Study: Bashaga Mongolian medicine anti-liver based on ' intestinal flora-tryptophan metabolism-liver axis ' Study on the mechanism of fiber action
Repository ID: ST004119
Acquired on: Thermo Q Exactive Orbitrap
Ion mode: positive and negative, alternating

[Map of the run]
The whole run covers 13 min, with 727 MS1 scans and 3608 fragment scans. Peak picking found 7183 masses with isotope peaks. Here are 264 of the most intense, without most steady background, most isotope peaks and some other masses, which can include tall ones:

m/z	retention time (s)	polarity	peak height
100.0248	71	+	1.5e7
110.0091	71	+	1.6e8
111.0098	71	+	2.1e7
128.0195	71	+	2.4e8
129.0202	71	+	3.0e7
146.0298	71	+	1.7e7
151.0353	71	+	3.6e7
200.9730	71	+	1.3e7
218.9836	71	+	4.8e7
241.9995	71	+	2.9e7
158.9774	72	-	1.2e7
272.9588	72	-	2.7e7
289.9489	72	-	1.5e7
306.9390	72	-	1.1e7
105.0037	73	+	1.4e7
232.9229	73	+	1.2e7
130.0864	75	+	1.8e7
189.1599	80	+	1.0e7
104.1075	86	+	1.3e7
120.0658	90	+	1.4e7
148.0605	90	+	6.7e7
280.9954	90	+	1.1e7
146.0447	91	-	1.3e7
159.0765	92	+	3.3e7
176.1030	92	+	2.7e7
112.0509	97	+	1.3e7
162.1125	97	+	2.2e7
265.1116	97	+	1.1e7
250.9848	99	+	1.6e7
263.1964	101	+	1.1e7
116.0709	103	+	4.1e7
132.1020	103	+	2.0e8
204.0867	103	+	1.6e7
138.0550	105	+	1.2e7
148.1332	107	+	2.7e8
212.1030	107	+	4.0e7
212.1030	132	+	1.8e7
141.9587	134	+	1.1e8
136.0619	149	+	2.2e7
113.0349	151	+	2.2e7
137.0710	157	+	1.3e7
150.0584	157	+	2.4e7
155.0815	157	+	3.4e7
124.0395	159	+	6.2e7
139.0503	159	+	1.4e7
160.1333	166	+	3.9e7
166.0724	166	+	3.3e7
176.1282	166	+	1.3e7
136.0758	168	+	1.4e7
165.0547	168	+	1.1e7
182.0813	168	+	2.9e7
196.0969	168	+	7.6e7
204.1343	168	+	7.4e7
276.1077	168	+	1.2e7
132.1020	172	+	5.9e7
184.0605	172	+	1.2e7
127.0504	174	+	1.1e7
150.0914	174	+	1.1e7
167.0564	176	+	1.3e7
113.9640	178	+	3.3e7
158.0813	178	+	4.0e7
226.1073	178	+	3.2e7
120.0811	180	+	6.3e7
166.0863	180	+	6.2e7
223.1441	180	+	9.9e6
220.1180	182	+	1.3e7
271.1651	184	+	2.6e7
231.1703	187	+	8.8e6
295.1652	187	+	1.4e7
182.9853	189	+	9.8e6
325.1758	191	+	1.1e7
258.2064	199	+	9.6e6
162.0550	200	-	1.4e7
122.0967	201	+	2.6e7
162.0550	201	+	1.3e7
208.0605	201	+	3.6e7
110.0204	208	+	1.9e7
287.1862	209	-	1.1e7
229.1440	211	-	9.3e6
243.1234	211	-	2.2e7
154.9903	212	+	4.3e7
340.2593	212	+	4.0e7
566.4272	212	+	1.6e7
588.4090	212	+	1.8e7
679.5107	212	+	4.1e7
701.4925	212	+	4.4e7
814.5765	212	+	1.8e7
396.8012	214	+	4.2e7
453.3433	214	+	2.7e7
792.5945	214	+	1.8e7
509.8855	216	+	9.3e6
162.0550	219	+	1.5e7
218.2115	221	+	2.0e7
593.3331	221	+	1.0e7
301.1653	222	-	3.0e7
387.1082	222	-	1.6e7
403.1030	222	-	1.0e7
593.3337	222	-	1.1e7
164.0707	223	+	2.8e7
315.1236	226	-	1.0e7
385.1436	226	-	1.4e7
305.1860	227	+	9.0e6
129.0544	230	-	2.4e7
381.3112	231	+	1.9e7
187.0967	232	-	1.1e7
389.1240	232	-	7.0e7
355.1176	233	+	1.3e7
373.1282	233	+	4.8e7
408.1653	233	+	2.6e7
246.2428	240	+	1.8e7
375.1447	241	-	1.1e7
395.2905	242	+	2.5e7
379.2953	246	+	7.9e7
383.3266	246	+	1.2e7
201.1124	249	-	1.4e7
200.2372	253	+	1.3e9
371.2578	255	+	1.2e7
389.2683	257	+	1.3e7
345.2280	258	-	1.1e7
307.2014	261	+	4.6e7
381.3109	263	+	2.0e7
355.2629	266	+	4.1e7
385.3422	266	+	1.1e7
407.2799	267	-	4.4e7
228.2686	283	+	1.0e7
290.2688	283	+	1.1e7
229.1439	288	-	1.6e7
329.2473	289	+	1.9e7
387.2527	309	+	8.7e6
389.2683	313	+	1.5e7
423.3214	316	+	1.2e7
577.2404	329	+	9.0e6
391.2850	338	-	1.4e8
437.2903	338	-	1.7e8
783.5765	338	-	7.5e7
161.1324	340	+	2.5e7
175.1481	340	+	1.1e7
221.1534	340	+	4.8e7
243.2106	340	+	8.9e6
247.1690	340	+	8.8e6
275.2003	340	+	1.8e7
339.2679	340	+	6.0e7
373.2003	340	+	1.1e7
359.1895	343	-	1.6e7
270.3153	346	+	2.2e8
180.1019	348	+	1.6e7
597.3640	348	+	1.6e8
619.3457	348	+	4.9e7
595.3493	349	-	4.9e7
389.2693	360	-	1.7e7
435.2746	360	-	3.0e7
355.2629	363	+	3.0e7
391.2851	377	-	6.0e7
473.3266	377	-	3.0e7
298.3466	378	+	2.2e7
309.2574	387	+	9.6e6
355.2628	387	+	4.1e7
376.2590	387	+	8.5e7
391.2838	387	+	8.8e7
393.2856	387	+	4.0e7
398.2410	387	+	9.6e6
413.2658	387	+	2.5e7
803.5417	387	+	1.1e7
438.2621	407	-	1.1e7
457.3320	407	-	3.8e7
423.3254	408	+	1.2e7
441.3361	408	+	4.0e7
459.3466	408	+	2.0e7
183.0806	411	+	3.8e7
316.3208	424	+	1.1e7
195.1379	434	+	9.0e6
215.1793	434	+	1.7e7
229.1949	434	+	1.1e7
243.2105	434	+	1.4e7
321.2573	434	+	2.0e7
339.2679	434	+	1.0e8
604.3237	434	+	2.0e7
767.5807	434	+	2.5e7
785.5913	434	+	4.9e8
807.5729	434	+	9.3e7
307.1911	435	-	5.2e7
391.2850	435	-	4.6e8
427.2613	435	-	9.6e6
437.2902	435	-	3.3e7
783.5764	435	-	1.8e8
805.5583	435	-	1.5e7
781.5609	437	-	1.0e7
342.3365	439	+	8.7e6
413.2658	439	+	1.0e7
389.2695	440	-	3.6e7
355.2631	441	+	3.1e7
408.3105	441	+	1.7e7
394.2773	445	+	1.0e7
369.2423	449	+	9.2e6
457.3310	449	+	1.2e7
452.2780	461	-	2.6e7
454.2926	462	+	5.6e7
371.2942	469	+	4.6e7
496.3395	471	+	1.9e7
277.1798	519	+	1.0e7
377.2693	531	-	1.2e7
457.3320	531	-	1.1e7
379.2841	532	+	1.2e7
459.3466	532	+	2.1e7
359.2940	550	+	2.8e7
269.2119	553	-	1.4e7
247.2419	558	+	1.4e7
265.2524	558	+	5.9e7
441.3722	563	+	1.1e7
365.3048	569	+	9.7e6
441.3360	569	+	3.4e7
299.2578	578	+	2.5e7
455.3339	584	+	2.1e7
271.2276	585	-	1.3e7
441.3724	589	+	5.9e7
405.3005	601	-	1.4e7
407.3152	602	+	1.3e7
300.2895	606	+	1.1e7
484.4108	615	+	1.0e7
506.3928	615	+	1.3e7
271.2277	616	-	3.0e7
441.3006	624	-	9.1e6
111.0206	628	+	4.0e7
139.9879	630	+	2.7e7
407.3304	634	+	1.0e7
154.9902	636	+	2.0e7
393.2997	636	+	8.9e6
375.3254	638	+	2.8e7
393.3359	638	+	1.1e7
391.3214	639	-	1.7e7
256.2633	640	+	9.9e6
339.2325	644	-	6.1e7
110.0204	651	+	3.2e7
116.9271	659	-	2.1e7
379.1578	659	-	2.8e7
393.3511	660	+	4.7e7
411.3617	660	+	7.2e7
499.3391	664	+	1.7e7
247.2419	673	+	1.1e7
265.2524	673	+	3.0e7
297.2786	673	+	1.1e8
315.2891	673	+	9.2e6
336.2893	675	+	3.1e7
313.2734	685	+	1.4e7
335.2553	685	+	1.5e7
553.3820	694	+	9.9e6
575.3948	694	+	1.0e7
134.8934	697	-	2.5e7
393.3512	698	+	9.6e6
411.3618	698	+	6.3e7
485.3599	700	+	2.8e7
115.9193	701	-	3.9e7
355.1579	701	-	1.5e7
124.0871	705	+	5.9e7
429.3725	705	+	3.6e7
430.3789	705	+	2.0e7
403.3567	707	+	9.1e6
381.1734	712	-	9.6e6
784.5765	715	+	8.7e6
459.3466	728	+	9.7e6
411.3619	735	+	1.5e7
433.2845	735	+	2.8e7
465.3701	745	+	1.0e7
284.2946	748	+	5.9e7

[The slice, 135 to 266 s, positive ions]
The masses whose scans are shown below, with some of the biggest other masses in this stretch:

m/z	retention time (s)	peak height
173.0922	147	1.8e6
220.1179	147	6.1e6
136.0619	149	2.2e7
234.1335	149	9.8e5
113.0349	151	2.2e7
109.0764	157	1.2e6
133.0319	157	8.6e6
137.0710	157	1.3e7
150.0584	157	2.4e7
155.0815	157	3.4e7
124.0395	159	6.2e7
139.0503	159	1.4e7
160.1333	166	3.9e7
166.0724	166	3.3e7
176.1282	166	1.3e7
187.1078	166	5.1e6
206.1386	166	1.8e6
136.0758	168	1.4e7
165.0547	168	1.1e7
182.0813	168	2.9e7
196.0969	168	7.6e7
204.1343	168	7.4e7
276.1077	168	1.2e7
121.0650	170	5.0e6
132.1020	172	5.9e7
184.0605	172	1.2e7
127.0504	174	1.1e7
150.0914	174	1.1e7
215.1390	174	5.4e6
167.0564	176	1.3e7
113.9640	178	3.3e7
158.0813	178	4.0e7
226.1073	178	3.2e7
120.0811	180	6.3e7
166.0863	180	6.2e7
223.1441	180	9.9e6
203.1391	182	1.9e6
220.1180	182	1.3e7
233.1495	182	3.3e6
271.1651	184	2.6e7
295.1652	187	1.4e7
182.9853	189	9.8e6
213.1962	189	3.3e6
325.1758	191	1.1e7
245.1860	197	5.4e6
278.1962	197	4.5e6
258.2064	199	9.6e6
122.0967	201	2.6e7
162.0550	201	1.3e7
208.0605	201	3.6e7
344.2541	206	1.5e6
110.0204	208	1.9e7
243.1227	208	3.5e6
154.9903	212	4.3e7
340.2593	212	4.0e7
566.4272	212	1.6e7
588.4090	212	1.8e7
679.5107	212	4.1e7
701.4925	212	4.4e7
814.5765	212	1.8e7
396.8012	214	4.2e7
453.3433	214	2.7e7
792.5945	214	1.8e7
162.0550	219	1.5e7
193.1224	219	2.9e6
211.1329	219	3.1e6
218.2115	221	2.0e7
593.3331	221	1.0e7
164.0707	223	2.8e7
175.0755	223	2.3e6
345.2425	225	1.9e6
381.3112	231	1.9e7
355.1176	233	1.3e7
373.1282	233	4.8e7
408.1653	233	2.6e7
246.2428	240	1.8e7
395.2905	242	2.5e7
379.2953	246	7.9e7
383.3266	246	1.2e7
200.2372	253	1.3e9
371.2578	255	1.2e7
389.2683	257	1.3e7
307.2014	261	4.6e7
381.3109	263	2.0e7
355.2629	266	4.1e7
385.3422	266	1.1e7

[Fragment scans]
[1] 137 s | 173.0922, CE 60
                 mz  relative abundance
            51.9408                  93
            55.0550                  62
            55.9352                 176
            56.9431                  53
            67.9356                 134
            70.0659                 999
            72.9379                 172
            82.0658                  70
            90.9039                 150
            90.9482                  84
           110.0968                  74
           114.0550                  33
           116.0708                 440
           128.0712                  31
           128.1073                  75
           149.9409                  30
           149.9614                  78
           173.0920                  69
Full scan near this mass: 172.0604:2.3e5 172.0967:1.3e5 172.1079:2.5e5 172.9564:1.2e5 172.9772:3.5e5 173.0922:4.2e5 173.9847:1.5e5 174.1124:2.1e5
Ion C7H13N2O3+, likely [M+H]+ of C7H12N2O3; structure open. Class: Carboxylic acids and derivatives. The spectrum may be mixed.
Candidates for C7H12N2O3 [M+H]+, with the chance of each: Glycyl-L-proline, NCC(=O)N1CCCC1C(=O)O (0.28); other (0.72)
Peak formulas, by exact mass: 55.0550 C4H7+; 70.0659 C4H8N+; 82.0658 C5H8N+ loss of C2H5NO3; 116.0708 C5H10NO2+ loss of C2H3NO; 173.0920 C7H13N2O3+ precursor

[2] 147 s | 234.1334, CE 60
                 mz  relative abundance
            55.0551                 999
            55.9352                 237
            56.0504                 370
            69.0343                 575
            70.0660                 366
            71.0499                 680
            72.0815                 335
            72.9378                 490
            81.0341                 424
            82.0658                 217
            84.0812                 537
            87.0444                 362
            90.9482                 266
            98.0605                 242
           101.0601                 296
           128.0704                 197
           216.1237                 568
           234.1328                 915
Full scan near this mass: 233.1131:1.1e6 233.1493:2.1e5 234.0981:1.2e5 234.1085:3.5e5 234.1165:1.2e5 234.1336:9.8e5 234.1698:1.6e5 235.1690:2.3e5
Losses from the precursor: H2O to 216.1237, C6H10O5 to 72.0815. Fragments with one fitting formula: 101.0601 C5H9O2+, 98.0605 C5H8NO+, 87.0444 C4H7O2+, 84.0812 C5H10N+, 82.0658 C5H8N+, 72.0815 C4H10N+, 71.0499 C4H7O+, 69.0343 C4H5O+. No confident formula. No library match.

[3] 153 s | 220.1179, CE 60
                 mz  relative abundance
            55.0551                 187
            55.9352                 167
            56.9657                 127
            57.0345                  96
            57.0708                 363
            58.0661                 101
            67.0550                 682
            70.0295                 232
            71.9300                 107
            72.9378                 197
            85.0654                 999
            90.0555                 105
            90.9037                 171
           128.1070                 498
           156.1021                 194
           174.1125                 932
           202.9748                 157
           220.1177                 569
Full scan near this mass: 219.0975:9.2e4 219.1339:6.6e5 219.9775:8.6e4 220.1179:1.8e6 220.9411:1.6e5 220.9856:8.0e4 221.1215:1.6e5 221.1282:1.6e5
Ion C9H18NO5+, likely [M+H]+ of C9H17NO5; structure open. Class: Carboxylic acids and derivatives.
Peak formulas, by exact mass: 55.0551 C4H7+; 57.0345 C3H5O+; 57.0708 C4H9+; 58.0661 C3H8N+; 67.0550 C5H7+; 70.0295 C3H4NO+; 85.0654 C5H9O+; 90.0555 C3H8NO2+; 128.1070 C7H14NO+ loss of C2H4O4; 156.1021 C8H14NO2+ loss of CH2O2 + H2O; 174.1125 C8H16NO3+ loss of CH2O2; 220.1177 C9H18NO5+ precursor

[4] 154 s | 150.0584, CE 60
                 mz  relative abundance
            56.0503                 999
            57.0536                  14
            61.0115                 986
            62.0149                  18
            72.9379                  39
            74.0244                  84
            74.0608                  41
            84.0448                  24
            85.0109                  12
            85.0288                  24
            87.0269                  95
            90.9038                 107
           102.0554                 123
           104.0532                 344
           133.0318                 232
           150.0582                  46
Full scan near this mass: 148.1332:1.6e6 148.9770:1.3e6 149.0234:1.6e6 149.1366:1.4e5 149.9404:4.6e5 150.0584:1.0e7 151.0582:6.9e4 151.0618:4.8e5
Best structure, with high confidence: Methionine, CSCCC(N)C(=O)O (C5H11NO2S, [M+H]+). Class: Carboxylic acids and derivatives.
Candidates for C5H11NO2S [M+H]+, with the chance of each: Methionine, CSCCC(N)C(=O)O (0.92); other (0.08)
Peak formulas, by exact mass: 56.0503 C3H6N+ loss of C2H6O2S; 61.0115 C2H5S+ loss of C3H7NO2; 74.0244 C2H4NO2+ loss of C3H8S; 74.0608 C3H8NO+ loss of C2H4OS; 87.0269 C4H7S+ loss of CH5NO2; 102.0554 C4H8NO2+ loss of CH4S; 104.0532 C4H10NS+ loss of CH2O2; 133.0318 C5H9O2S+ loss of NH3; 150.0582 C5H12NO2S+ precursor

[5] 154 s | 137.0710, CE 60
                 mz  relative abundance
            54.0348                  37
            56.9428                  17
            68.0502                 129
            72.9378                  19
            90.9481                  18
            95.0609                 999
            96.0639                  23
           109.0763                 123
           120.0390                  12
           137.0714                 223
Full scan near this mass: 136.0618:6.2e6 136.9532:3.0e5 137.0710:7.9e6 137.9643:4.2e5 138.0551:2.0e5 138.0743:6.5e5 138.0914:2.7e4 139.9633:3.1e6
Ion formula C7H9N2O+; adduct and structure open.
Peak formulas, by exact mass: 68.0502 C4H6N+ loss of C3H3NO; 95.0609 C5H7N2+ loss of C2H2O; 109.0763 C6H9N2+ loss of CO; 137.0714 C7H9N2O+ precursor

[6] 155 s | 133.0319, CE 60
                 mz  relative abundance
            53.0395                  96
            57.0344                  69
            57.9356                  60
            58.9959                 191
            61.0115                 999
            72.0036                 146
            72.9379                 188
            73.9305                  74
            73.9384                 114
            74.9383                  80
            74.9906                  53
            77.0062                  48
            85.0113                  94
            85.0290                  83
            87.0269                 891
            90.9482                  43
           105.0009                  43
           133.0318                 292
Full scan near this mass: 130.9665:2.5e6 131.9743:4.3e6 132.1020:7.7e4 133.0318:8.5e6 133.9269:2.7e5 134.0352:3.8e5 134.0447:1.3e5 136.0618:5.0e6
Appears at about the same time as scan 4, and the two masses fit one molecule, C5H11NO2S, as [M+H]+ there and [M+H-NH3]+ here. So this ion is probably C5H9O2S+.
Candidates for C5H8O2S [M+H]+, with the chance of each: 3-methylsulfanyloxolan-2-one, CSC1CCOC1=O (0.42); other (0.58)
Peak formulas, by exact mass: 53.0395 C4H5+ loss of CH4O2S; 57.0344 C3H5O+ loss of C2H4OS; 58.9959 C2H3S+ loss of C3H6O2; 61.0115 C2H5S+ loss of C3H4O2; 74.9906 C2H3OS+ loss of C3H6O; 77.0062 C2H5OS+ loss of C3H4O; 85.0113 C4H5S+ loss of CH4O2; 85.0290 C4H5O2+ loss of CH4S; 87.0269 C4H7S+ loss of CH2O2; 105.0009 C3H5O2S+ loss of C2H4; 133.0318 C5H9O2S+ precursor

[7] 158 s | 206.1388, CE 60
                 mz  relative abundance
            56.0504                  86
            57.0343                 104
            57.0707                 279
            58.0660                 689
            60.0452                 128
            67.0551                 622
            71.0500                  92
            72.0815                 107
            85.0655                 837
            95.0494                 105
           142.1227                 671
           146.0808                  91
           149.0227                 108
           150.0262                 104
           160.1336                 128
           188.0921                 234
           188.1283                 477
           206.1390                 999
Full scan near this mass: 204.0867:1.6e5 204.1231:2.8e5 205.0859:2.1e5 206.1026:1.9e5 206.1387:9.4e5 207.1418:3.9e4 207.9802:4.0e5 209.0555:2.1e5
Ion C9H20NO4+, likely [M+H]+ of C9H19NO4; structure open.
Peak formulas, by exact mass: 56.0504 C3H6N+; 57.0343 C3H5O+; 57.0707 C4H9+; 58.0660 C3H8N+; 60.0452 C2H6NO+; 67.0551 C5H7+; 71.0500 C4H7O+; 72.0815 C4H10N+; 85.0655 C5H9O+; 95.0494 C6H7O+; 142.1227 C8H16NO+ loss of CH2O2 + H2O; 160.1336 C8H18NO2+ loss of CH2O2; 188.1283 C9H18NO3+ loss of H2O; 206.1390 C9H20NO4+ precursor

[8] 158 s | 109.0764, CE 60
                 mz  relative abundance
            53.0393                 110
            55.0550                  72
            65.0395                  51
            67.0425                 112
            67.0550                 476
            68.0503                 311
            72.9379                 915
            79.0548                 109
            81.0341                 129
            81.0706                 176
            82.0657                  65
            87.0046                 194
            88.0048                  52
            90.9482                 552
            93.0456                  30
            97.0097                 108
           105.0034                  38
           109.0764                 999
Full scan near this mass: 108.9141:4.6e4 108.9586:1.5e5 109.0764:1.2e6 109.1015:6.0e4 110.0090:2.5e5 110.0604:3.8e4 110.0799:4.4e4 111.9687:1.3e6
Comes out with scan 5, which has this ion among its fragments, so it may be a piece formed before the scan. Going by this scan only: Ion formula C6H9N2+; adduct and structure open. Possibly formed in the source.

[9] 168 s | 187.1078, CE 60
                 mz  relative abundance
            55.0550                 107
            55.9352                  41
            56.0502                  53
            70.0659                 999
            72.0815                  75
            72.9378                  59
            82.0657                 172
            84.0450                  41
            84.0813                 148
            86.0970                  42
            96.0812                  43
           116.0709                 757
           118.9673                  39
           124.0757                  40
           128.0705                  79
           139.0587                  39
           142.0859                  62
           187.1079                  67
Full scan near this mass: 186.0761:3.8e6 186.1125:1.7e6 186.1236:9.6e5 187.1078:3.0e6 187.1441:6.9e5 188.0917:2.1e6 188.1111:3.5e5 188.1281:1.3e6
[M+H]+ of C8H14N2O3; probably Alanyl-proline, CC(N)C(=O)N1CCCC1C(=O)O or a near isomer. Class: Carboxylic acids and derivatives.
Peak formulas, by exact mass: 55.0550 C4H7+; 56.0502 C3H6N+; 70.0659 C4H8N+; 72.0815 C4H10N+; 82.0657 C5H8N+; 84.0450 C4H6NO+; 84.0813 C5H10N+; 86.0970 C5H12N+; 96.0812 C6H10N+ loss of C2H5NO3; 116.0709 C5H10NO2+ loss of C3H5NO; 128.0705 C6H10NO2+ loss of C2H5NO; 142.0859 C7H12NO2+ loss of CH3NO; 187.1079 C8H15N2O3+ precursor

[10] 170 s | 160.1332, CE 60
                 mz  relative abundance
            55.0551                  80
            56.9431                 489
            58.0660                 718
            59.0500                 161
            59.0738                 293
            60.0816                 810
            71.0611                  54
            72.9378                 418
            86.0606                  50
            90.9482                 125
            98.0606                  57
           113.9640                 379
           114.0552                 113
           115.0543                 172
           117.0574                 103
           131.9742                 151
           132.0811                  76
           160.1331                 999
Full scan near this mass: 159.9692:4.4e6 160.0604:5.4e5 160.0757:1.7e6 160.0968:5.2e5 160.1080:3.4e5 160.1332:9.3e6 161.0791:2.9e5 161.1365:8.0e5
Ion formula C8H18NO2+; adduct and structure open.
Peak formulas, by exact mass: 55.0551 C4H7+; 58.0660 C3H8N+; 59.0500 C3H7O+; 60.0816 C3H10N+; 86.0606 C4H8NO+ loss of C4H10O; 98.0606 C5H8NO+; 160.1331 C8H18NO2+ precursor

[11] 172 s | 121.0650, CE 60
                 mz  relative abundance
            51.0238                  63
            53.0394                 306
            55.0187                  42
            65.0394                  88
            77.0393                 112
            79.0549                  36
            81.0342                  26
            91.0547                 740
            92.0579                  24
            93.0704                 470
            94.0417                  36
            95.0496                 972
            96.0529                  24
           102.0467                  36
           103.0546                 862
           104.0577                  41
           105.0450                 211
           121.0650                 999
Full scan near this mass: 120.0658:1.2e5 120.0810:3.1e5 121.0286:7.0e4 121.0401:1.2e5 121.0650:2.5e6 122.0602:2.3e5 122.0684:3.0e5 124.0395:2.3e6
Ion formula C8H9O+; adduct and structure open.
Peak formulas, by exact mass: 51.0238 C4H3+ loss of C4H6O; 53.0394 C4H5+ loss of C4H4O; 55.0187 C3H3O+ loss of C5H6; 65.0394 C5H5+ loss of C3H4O; 77.0393 C6H5+ loss of C2H4O; 91.0547 C7H7+ loss of CH2O; 93.0704 C7H9+ loss of CO; 95.0496 C6H7O+ loss of C2H2; 103.0546 C8H7+ loss of H2O; 121.0650 C8H9O+ precursor

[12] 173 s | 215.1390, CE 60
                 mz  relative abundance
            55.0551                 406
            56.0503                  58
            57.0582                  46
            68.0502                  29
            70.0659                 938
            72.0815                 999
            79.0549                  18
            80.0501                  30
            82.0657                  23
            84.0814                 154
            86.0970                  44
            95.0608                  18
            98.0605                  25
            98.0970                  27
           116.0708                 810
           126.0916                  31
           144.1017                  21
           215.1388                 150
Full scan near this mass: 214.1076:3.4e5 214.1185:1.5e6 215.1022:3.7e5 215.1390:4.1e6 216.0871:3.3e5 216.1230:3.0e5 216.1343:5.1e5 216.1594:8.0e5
[M+H]+ of C10H18N2O3. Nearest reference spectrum Valylproline, C1CC(C(=O)O)N(C(=O)C(N)C(C)C)C1; the fit is partial, so an isomer is as likely. Belongs to Carboxylic acids and derivatives.
Peak formulas, by exact mass: 55.0551 C4H7+; 70.0659 C4H8N+; 72.0815 C4H10N+; 84.0814 C5H10N+; 86.0970 C5H12N+; 116.0708 C5H10NO2+ loss of C5H9NO; 215.1388 C10H19N2O3+ precursor

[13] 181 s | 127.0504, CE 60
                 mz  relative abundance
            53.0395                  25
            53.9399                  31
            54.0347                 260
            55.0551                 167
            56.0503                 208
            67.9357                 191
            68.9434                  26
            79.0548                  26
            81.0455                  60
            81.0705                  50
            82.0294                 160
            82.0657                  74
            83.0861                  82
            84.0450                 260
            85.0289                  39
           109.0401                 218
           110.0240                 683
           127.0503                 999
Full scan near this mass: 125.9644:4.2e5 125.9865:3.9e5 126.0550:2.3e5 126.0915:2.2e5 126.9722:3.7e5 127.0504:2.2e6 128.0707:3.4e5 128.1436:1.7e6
Likely Thymine, Cc1cnc(O)nc1O (C5H6N2O2, [M+H]+). Class: Diazines.
Candidates for C5H6N2O2 [M+H]+, with the chance of each: Thymine, Cc1cnc(O)nc1O (0.84); other (0.16)
Peak formulas, by exact mass: 54.0347 C3H4N+ loss of C2H3NO2; 55.0551 C4H7+ loss of CN2O2; 56.0503 C3H6N+ loss of C2HNO2; 81.0455 C4H5N2+ loss of CH2O2; 82.0294 C4H4NO+ loss of CH3NO; 84.0450 C4H6NO+ loss of HNCO; 85.0289 C4H5O2+ loss of CH2N2; 109.0401 C5H5N2O+ loss of H2O; 110.0240 C5H4NO2+ loss of NH3; 127.0503 C5H7N2O2+ precursor

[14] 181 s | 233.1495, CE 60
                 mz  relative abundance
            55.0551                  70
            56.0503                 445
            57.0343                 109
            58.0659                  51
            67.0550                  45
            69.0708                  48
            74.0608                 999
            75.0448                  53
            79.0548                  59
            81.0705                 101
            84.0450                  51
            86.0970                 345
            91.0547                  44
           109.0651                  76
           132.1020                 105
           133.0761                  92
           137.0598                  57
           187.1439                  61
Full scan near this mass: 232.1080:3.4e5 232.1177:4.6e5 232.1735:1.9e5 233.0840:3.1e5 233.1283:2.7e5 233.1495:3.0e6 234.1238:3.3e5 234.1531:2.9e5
Ion C10H21N2O4+, likely [M+H]+ of C10H20N2O4; structure open. Class: Carboxylic acids and derivatives.
Peak formulas, by exact mass: 55.0551 C4H7+; 56.0503 C3H6N+; 57.0343 C3H5O+; 58.0659 C3H8N+; 67.0550 C5H7+; 69.0708 C5H9+; 74.0608 C3H8NO+; 75.0448 C3H7O2+; 79.0548 C6H7+; 81.0705 C6H9+; 84.0450 C4H6NO+; 86.0970 C5H12N+; 91.0547 C7H7+; 109.0651 C7H9O+; 132.1020 C6H14NO2+; 133.0761 C8H9N2+; 137.0598 C8H9O2+; 187.1439 C9H19N2O2+ loss of CH2O2

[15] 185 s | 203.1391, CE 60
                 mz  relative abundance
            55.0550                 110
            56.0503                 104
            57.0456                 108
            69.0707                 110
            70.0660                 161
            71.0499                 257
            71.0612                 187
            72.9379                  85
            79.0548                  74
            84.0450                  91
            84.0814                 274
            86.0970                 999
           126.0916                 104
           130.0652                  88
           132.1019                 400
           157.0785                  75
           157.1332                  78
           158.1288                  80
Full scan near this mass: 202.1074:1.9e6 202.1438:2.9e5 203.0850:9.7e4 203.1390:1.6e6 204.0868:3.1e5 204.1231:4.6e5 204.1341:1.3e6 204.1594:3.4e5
Ion C9H19N2O3+, likely [M+H]+ of C9H18N2O3; structure open.
Candidates for C9H18N2O3 [M+H]+, with the chance of each: Ala-Ile, CCC(C)C(NC(=O)C(C)N)C(=O)O (0.07); Ala-Leu, CC(C)CC(NC(=O)C(C)N)C(=O)O (0.05); other (0.88)
Peak formulas, by exact mass: 55.0550 C4H7+; 56.0503 C3H6N+; 57.0456 C2H5N2+; 69.0707 C5H9+; 70.0660 C4H8N+; 71.0499 C4H7O+; 71.0612 C3H7N2+; 79.0548 C6H7+; 84.0450 C4H6NO+; 84.0814 C5H10N+; 86.0970 C5H12N+; 126.0916 C7H12NO+ loss of C2H7NO2; 132.1019 C6H14NO2+ loss of C3H5NO

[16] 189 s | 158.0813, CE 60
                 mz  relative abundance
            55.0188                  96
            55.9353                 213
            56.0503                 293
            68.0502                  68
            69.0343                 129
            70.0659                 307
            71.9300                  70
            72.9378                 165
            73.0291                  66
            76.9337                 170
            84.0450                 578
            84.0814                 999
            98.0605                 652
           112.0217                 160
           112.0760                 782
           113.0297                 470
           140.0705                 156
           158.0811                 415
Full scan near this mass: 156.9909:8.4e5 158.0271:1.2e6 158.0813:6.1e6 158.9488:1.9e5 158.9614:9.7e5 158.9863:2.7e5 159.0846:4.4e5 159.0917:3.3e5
Tentative composition C7H12NO3+.
Peak formulas, by exact mass: 55.0188 C3H3O+; 56.0503 C3H6N+; 68.0502 C4H6N+ loss of C3H6O3; 69.0343 C4H5O+ loss of C3H7NO2; 70.0659 C4H8N+ loss of C3H4O3; 73.0291 C3H5O2+ loss of C4H7NO; 84.0450 C4H6NO+ loss of C3H6O2; 84.0814 C5H10N+ loss of C2H2O3; 98.0605 C5H8NO+ loss of C2H4O2; 112.0760 C6H10NO+ loss of CH2O2; 140.0705 C7H10NO2+ loss of H2O; 158.0811 C7H12NO3+ precursor

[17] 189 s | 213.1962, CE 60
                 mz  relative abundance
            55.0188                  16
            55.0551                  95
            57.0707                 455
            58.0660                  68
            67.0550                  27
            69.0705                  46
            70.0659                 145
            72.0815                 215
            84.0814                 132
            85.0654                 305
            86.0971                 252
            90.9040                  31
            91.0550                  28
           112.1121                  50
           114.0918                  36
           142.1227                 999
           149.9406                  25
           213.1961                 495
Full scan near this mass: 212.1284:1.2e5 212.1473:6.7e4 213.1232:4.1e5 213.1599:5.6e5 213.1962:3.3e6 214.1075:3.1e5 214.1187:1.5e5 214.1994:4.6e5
Ion C12H25N2O+, likely [M+H]+ of C12H24N2O; structure open.
Candidates for C12H24N2O [M+H]+, with the chance of each: N-(3-pyrrolidin-1-ylpropyl)pentanamide, CCCCC(=O)NCCCN1CCCC1 (0.14); 3-methyl-N-(3-pyrrolidin-1-ylpropyl)butanamide, CC(C)CC(=O)NCCCN1CCCC1 (0.04); other (0.82)
Peak formulas, by exact mass: 55.0551 C4H7+; 57.0707 C4H9+; 58.0660 C3H8N+; 69.0705 C5H9+; 70.0659 C4H8N+; 72.0815 C4H10N+; 84.0814 C5H10N+; 85.0654 C5H9O+; 86.0971 C5H12N+; 112.1121 C7H14N+; 142.1227 C8H16NO+ loss of C4H9N; 213.1961 C12H25N2O+ precursor

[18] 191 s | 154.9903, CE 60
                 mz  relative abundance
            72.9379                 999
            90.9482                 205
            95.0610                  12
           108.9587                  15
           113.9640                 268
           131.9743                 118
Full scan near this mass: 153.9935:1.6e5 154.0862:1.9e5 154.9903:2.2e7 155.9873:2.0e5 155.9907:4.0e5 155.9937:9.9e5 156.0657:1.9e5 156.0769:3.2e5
Likely inorganic or metal-containing ion.

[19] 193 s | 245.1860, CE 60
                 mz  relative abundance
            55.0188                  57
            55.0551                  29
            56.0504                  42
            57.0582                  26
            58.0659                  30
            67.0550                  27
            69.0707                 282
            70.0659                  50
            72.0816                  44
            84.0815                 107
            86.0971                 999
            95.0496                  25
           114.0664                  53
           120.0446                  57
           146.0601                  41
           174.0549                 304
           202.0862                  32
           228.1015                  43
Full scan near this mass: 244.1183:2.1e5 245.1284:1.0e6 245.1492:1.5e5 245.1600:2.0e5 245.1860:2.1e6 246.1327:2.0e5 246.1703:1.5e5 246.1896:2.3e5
Ion C12H25N2O3+, likely [M+H]+ of C12H24N2O3; structure open. Class: Carboxylic acids and derivatives.
Peak formulas, by exact mass: 55.0188 C3H3O+; 56.0504 C3H6N+; 69.0707 C5H9+; 70.0659 C4H8N+; 72.0816 C4H10N+; 84.0815 C5H10N+; 86.0971 C5H12N+; 120.0446 C7H6NO+

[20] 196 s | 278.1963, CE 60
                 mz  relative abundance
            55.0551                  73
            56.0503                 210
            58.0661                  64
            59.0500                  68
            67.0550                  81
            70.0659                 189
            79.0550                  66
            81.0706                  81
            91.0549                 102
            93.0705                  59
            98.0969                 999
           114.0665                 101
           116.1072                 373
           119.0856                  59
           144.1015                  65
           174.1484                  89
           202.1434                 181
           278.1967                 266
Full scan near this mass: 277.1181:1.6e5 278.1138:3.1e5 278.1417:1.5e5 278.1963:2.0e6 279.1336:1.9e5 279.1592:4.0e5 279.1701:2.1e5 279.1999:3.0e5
Ion C13H28NO5+, likely [M+H]+ of C13H27NO5; structure open.
Peak formulas, by exact mass: 55.0551 C4H7+; 56.0503 C3H6N+; 58.0661 C3H8N+; 59.0500 C3H7O+; 67.0550 C5H7+; 70.0659 C4H8N+; 79.0550 C6H7+; 81.0706 C6H9+; 91.0549 C7H7+; 93.0705 C7H9+; 98.0969 C6H12N+; 116.1072 C6H14NO+; 119.0856 C9H11+; 144.1015 C7H14NO2+; 278.1967 C13H28NO5+ precursor

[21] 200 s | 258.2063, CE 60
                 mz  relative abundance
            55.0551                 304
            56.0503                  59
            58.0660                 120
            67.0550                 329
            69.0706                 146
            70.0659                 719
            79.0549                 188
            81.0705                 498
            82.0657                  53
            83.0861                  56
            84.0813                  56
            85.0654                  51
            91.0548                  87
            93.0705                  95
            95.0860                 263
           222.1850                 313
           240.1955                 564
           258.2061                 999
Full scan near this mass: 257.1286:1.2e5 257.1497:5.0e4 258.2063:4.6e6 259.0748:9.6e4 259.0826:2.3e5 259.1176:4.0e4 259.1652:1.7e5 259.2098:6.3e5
Ion C14H28NO3+, likely [M+H]+ of C14H27NO3; structure open.
Candidates for C14H27NO3 [M+H]+, with the chance of each: CC1NC(CCCCCCCC(=O)O)CCC1O (0.46); other (0.54)
Peak formulas, by exact mass: 55.0551 C4H7+; 56.0503 C3H6N+; 58.0660 C3H8N+; 67.0550 C5H7+; 69.0706 C5H9+; 70.0659 C4H8N+; 79.0549 C6H7+; 81.0705 C6H9+; 82.0657 C5H8N+; 83.0861 C6H11+; 84.0813 C5H10N+; 85.0654 C5H9O+; 91.0548 C7H7+; 93.0705 C7H9+; 95.0860 C7H11+; 258.2061 C14H28NO3+ precursor

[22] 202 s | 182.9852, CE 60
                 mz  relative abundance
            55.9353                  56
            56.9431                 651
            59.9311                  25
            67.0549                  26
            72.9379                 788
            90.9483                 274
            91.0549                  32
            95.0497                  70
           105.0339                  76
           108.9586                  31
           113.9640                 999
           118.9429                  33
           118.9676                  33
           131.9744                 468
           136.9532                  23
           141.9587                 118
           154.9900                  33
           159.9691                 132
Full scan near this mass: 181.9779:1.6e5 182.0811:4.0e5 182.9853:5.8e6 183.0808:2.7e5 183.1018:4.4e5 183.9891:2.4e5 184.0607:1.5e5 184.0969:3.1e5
Likely iron adduct ion: FeC5H7N2O2+. A better scan would help confirm this.

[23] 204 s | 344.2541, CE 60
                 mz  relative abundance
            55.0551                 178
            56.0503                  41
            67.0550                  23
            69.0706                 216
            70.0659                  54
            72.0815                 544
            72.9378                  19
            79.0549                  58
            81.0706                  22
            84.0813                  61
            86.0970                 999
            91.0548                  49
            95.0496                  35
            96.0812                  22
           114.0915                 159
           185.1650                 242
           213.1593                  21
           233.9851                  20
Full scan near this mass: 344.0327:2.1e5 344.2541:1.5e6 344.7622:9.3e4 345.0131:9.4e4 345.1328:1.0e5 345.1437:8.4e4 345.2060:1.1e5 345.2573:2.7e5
[M+H]+ of C17H33N3O4; a weak lead is Val-Ile-Ile, CCC(C)C(NC(=O)C(NC(=O)C(N)C(C)C)C(C)CC)C(=O)O or something close to it. Class: Polypeptides.
Peak formulas, by exact mass: 55.0551 C4H7+; 56.0503 C3H6N+; 69.0706 C5H9+; 70.0659 C4H8N+; 72.0815 C4H10N+; 79.0549 C6H7+; 84.0813 C5H10N+; 86.0970 C5H12N+; 91.0548 C7H7+; 114.0915 C6H12NO+; 185.1650 C10H21N2O+

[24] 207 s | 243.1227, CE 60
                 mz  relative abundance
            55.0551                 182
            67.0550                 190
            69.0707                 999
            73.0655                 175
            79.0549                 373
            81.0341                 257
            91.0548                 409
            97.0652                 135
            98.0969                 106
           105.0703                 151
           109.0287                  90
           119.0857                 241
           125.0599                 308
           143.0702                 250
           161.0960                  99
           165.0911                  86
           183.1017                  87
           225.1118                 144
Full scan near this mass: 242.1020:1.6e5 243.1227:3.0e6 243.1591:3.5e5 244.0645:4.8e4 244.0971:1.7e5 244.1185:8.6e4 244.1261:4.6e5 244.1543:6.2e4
Ion formula C12H19O5+; adduct and structure open.
Peak formulas, by exact mass: 55.0551 C4H7+; 67.0550 C5H7+; 69.0707 C5H9+; 73.0655 C4H9O+; 79.0549 C6H7+; 81.0341 C5H5O+; 91.0548 C7H7+; 97.0652 C6H9O+; 105.0703 C8H9+; 109.0287 C6H5O2+; 119.0857 C9H11+; 125.0599 C7H9O2+; 143.0702 C7H11O3+; 161.0960 C11H13O+; 165.0911 C10H13O2+ loss of C2H6O3; 183.1017 C10H15O3+ loss of C2H4O2

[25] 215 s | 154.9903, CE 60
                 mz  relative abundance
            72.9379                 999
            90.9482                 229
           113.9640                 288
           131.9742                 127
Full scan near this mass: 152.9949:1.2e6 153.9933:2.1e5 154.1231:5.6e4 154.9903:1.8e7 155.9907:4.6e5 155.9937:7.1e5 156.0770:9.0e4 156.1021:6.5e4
Likely inorganic or metal-containing ion.

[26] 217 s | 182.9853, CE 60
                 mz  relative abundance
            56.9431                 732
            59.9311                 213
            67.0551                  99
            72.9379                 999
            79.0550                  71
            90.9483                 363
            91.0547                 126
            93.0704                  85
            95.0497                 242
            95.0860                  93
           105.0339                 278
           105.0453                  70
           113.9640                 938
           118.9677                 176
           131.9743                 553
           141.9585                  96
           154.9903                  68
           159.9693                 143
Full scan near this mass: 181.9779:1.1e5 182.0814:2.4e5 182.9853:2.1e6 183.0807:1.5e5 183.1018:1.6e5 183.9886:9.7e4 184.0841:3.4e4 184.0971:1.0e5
Likely inorganic or metal-containing ion. A better scan would help confirm this.

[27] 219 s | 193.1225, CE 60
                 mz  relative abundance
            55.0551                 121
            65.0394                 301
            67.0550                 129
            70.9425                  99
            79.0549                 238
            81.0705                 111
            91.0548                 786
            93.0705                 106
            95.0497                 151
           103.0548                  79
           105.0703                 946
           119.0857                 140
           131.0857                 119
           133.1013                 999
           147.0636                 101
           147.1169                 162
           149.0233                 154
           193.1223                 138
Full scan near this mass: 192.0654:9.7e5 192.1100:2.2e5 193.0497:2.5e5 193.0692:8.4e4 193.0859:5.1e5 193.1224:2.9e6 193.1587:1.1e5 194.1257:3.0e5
Ion formula C12H17O2+; adduct and structure open.
Peak formulas, by exact mass: 55.0551 C4H7+; 65.0394 C5H5+; 67.0550 C5H7+; 79.0549 C6H7+; 81.0705 C6H9+; 91.0548 C7H7+; 93.0705 C7H9+; 95.0497 C6H7O+ loss of C6H10O; 103.0548 C8H7+ loss of C4H10O2; 105.0703 C8H9+ loss of C4H8O2; 119.0857 C9H11+ loss of C3H6O2; 131.0857 C10H11+ loss of C2H6O2; 133.1013 C10H13+ loss of C2H4O2; 147.1169 C11H15+ loss of CH2O2; 193.1223 C12H17O2+ precursor

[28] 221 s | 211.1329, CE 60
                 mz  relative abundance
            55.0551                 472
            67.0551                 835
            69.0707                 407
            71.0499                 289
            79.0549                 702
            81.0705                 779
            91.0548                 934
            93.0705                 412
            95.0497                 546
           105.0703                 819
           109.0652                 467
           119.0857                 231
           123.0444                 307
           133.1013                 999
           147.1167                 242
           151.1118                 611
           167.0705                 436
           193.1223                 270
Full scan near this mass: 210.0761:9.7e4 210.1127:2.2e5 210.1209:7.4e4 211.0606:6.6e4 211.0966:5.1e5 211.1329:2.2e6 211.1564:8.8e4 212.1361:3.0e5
[M+H]+, C12H18O3, CCC=CCC1C(=O)CCC1CC(=O)O, Jasmonic acid [level 2]. Class: Lipids and lipid-like molecules / Fatty Acyls.
Peak formulas, by exact mass: 55.0551 C4H7+; 67.0551 C5H7+; 69.0707 C5H9+; 71.0499 C4H7O+; 79.0549 C6H7+; 81.0705 C6H9+; 91.0548 C7H7+; 93.0705 C7H9+; 95.0497 C6H7O+; 105.0703 C8H9+; 109.0652 C7H9O+; 119.0857 C9H11+ loss of C3H8O3; 133.1013 C10H13+ loss of C2H6O3; 147.1167 C11H15+ loss of CH2O2 + H2O; 151.1118 C10H15O+ loss of C2H4O2

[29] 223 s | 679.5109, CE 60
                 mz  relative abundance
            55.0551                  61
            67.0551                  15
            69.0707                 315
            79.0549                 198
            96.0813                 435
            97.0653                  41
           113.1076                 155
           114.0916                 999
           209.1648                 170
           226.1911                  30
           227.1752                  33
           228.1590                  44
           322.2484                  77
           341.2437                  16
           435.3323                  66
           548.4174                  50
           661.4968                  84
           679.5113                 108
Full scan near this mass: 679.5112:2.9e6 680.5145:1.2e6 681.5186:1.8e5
Likely O=C1CCCCCNC(=O)CCCCCNC(=O)CCCCCNC(=O)CCCCCNC(=O)CCCCCNC(=O)CCCCCN1 (C36H66N6O6, [M+H]+). Class: Lactams.
Candidates for C36H66N6O6 [M+H]+, with the chance of each: O=C1CCCCCNC(=O)CCCCCNC(=O)CCCCCNC(=O)CCCCCNC(=O)CCCCCNC(=O)CCCCCN1 (0.73); other (0.27)
Peak formulas, by exact mass: 55.0551 C4H7+; 69.0707 C5H9+; 79.0549 C6H7+; 96.0813 C6H10N+; 97.0653 C6H9O+; 113.1076 C6H13N2+; 114.0916 C6H12NO+; 679.5113 C36H67N6O6+ precursor

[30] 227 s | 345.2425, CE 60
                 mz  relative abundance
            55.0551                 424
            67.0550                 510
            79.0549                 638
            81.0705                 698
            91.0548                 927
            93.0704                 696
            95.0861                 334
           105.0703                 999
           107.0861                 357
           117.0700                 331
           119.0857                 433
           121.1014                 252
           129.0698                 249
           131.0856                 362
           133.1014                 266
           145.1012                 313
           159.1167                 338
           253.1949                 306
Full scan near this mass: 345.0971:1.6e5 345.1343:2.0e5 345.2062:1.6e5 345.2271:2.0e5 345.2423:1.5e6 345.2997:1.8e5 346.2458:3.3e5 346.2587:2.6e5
Fragments with one fitting formula: 133.1014 C10H13+, 131.0856 C10H11+, 121.1014 C9H13+, 119.0857 C9H11+, 117.0700 C9H9+, 107.0861 C8H11+, 105.0703 C8H9+, 95.0861 C7H11+, 93.0704 C7H9+, 91.0548 C7H7+, 81.0705 C6H9+, 79.0549 C6H7+. No confident formula. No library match.

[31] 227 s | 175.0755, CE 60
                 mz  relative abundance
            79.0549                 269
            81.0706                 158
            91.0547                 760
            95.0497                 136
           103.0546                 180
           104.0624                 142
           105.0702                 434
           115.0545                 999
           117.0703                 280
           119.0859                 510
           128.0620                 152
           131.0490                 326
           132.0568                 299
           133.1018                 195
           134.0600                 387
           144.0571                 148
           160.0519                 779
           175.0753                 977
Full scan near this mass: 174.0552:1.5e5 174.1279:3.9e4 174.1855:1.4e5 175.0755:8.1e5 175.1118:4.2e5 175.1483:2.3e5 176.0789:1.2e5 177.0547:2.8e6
Ion formula C11H11O2+; adduct and structure open.
Candidates for C11H12O3 [M+H-H2O]+, with the chance of each: 2-methoxy-6-[(E)-prop-1-enyl]benzoic acid, CC=Cc1cccc(OC)c1C(=O)O (0.08); 5-methoxy-1,2-dihydronaphthalene-1,2-diol, COc1cccc2c1C=CC(O)C2O (0.06); 4-hydroxy-5-methoxy-3,4-dihydro-2H-naphthalen-1-one, COc1cccc2c1C(O)CCC2=O (0.04); Dehydrozingerone, COc1cc(C=CC(C)=O)ccc1O (0.04); other (0.78)
Peak formulas, by exact mass: 79.0549 C6H7+ loss of C5H4O2; 91.0547 C7H7+ loss of C4H4O2; 95.0497 C6H7O+ loss of C5H4O; 103.0546 C8H7+ loss of C3H4O2; 104.0624 C8H8+•; 105.0702 C8H9+ loss of C3H2O2; 115.0545 C9H7+ loss of C2H4O2; 117.0703 C9H9+ loss of C2H2O2; 119.0859 C9H11+ loss of C2O2; 128.0620 C10H8+•; 131.0490 C9H7O+ loss of C2H4O; 132.0568 C9H8O+•; 144.0571 C10H8O+•; 160.0519 C10H8O2+•; 175.0753 C11H11O2+ precursor

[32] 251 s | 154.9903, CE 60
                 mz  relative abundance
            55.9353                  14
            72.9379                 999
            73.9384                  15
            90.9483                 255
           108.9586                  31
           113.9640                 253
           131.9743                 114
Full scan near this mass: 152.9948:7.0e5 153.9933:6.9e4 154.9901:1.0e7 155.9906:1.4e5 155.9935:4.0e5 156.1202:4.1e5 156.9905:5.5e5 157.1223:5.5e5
Likely inorganic or metal-containing ion.

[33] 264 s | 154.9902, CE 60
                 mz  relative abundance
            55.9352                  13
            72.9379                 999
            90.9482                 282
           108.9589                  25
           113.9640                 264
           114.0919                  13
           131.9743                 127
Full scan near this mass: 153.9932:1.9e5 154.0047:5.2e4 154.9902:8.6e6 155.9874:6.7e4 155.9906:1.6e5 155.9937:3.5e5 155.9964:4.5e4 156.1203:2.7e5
Likely inorganic or metal-containing ion.

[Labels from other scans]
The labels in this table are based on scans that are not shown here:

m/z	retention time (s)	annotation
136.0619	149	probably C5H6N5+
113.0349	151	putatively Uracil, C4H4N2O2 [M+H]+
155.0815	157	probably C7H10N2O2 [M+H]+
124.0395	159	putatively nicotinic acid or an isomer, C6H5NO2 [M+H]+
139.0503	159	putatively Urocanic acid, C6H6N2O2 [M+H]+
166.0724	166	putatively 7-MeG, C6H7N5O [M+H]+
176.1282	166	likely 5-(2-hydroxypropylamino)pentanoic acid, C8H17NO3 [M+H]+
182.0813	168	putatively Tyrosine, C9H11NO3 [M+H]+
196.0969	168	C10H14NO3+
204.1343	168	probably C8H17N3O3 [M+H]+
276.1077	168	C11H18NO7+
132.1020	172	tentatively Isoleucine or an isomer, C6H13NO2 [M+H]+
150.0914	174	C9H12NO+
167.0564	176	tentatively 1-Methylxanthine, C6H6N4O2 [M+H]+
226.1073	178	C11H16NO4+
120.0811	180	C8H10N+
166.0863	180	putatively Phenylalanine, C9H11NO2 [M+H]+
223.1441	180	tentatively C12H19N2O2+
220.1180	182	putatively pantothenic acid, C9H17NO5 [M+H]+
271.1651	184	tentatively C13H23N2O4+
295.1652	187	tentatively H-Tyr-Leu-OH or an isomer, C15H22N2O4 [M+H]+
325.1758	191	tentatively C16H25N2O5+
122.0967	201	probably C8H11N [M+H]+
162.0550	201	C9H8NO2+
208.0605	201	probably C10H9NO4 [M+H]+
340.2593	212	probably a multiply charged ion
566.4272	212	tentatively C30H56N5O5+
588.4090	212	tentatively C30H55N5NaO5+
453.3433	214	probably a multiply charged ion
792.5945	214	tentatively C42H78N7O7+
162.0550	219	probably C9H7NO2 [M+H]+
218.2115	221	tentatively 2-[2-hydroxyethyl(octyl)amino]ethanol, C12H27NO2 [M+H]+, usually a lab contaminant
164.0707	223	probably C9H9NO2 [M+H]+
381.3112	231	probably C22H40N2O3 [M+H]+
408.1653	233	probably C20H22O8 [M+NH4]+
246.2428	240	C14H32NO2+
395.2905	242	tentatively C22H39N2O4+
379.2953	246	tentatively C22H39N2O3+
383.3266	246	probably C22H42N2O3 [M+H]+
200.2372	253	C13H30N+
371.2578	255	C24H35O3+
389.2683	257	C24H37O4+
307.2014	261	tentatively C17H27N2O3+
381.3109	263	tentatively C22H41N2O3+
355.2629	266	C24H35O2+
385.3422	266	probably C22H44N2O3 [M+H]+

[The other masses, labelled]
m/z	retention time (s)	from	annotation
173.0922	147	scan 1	probably C7H12N2O3 [M+H]+ (the spectrum may be mixed)
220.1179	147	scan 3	probably C9H17NO5 [M+H]+
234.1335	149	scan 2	no label
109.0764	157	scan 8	probably C6H9N2+
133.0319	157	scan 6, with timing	probably [M+H-NH3]+ of the molecule that gives 150.0584 (Methionine)
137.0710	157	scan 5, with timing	probably [M+H-H2O]+ of the molecule that gives 155.0815 (C7H10N2O2)
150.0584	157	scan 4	Methionine, C5H11NO2S [M+H]+
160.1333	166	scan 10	C8H18NO2+
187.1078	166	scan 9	likely Alanyl-proline or an isomer, C8H14N2O3 [M+H]+
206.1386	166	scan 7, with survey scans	probably an isotope peak of 204.1343, and not the ion that its scan alone suggests
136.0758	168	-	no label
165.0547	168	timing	probably [M+H-NH3]+ of the molecule that gives 182.0813 (putatively Tyrosine)
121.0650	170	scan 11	C8H9O+
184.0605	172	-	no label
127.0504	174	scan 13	likely Thymine, C5H6N2O2 [M+H]+
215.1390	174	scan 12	tentatively Valylproline or an isomer, C10H18N2O3 [M+H]+
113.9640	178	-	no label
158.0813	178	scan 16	tentatively C7H12NO3+
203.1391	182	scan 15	probably C9H18N2O3 [M+H]+
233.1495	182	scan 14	probably C10H20N2O4 [M+H]+
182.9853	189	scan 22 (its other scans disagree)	probably an iron adduct ion
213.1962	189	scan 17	probably C12H24N2O [M+H]+
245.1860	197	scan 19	probably C12H24N2O3 [M+H]+
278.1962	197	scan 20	probably C13H27NO5 [M+H]+
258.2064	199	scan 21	probably C14H27NO3 [M+H]+
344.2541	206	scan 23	tentatively Val-Ile-Ile or an isomer, C17H33N3O4 [M+H]+
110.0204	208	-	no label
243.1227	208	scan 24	C12H19O5+
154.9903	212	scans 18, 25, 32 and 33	probably an inorganic or metal-containing ion
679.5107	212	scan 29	likely O=C1CCCCCNC(=O)CCCCCNC(=O)CCCCCNC(=O)CCCCCNC(=O)CCCCCNC(=O)CCCCCN1, C36H66N6O6 [M+H]+, usually a lab contaminant
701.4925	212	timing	probably [M+Na]+ of the molecule that gives 679.5107 (C36H66N6O6), usually a lab contaminant
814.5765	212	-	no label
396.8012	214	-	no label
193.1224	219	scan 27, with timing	probably [M+H-H2O]+ of the molecule that gives 211.1329 (putatively Jasmonic acid)
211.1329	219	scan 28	putatively Jasmonic acid, C12H18O3 [M+H]+
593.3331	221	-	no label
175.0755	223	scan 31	C11H11O2+
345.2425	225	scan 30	no label
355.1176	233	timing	probably [M+H-2H2O]+ of the molecule that gives 408.1653 (C20H22O8)
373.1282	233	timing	probably [M+H-H2O]+ of the molecule that gives 408.1653 (C20H22O8)

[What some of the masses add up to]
- At 157 s, 2 masses probably come from one molecule, Methionine (C5H11NO2S): 150.0584 [M+H]+ and 133.0319 [M+H-NH3]+.
- At 157 s, 2 masses probably come from one molecule, C7H10N2O2: 155.0815 [M+H]+ and 137.0710 [M+H-H2O]+.
- At 168 s, 2 masses probably come from one molecule, putatively Tyrosine (C9H11NO3): 182.0813 [M+H]+ and 165.0547 [M+H-NH3]+.
- At 212 s, 2 masses probably come from one molecule, likely O=C1CCCCCNC(=O)CCCCCNC(=O)CCCCCNC(=O)CCCCCNC(=O)CCCCCNC(=O)CCCCCN1 (C36H66N6O6), usually a lab contaminant: 679.5107 [M+H]+ and 701.4925 [M+Na]+.
- At 219 s, 2 masses probably come from one molecule, putatively Jasmonic acid (C12H18O3): 211.1329 [M+H]+ and 193.1224 [M+H-H2O]+.
- At 233 s, 3 masses probably come from one molecule, C20H22O8: 408.1653 [M+NH4]+, 373.1282 [M+H-H2O]+ and 355.1176 [M+H-2H2O]+.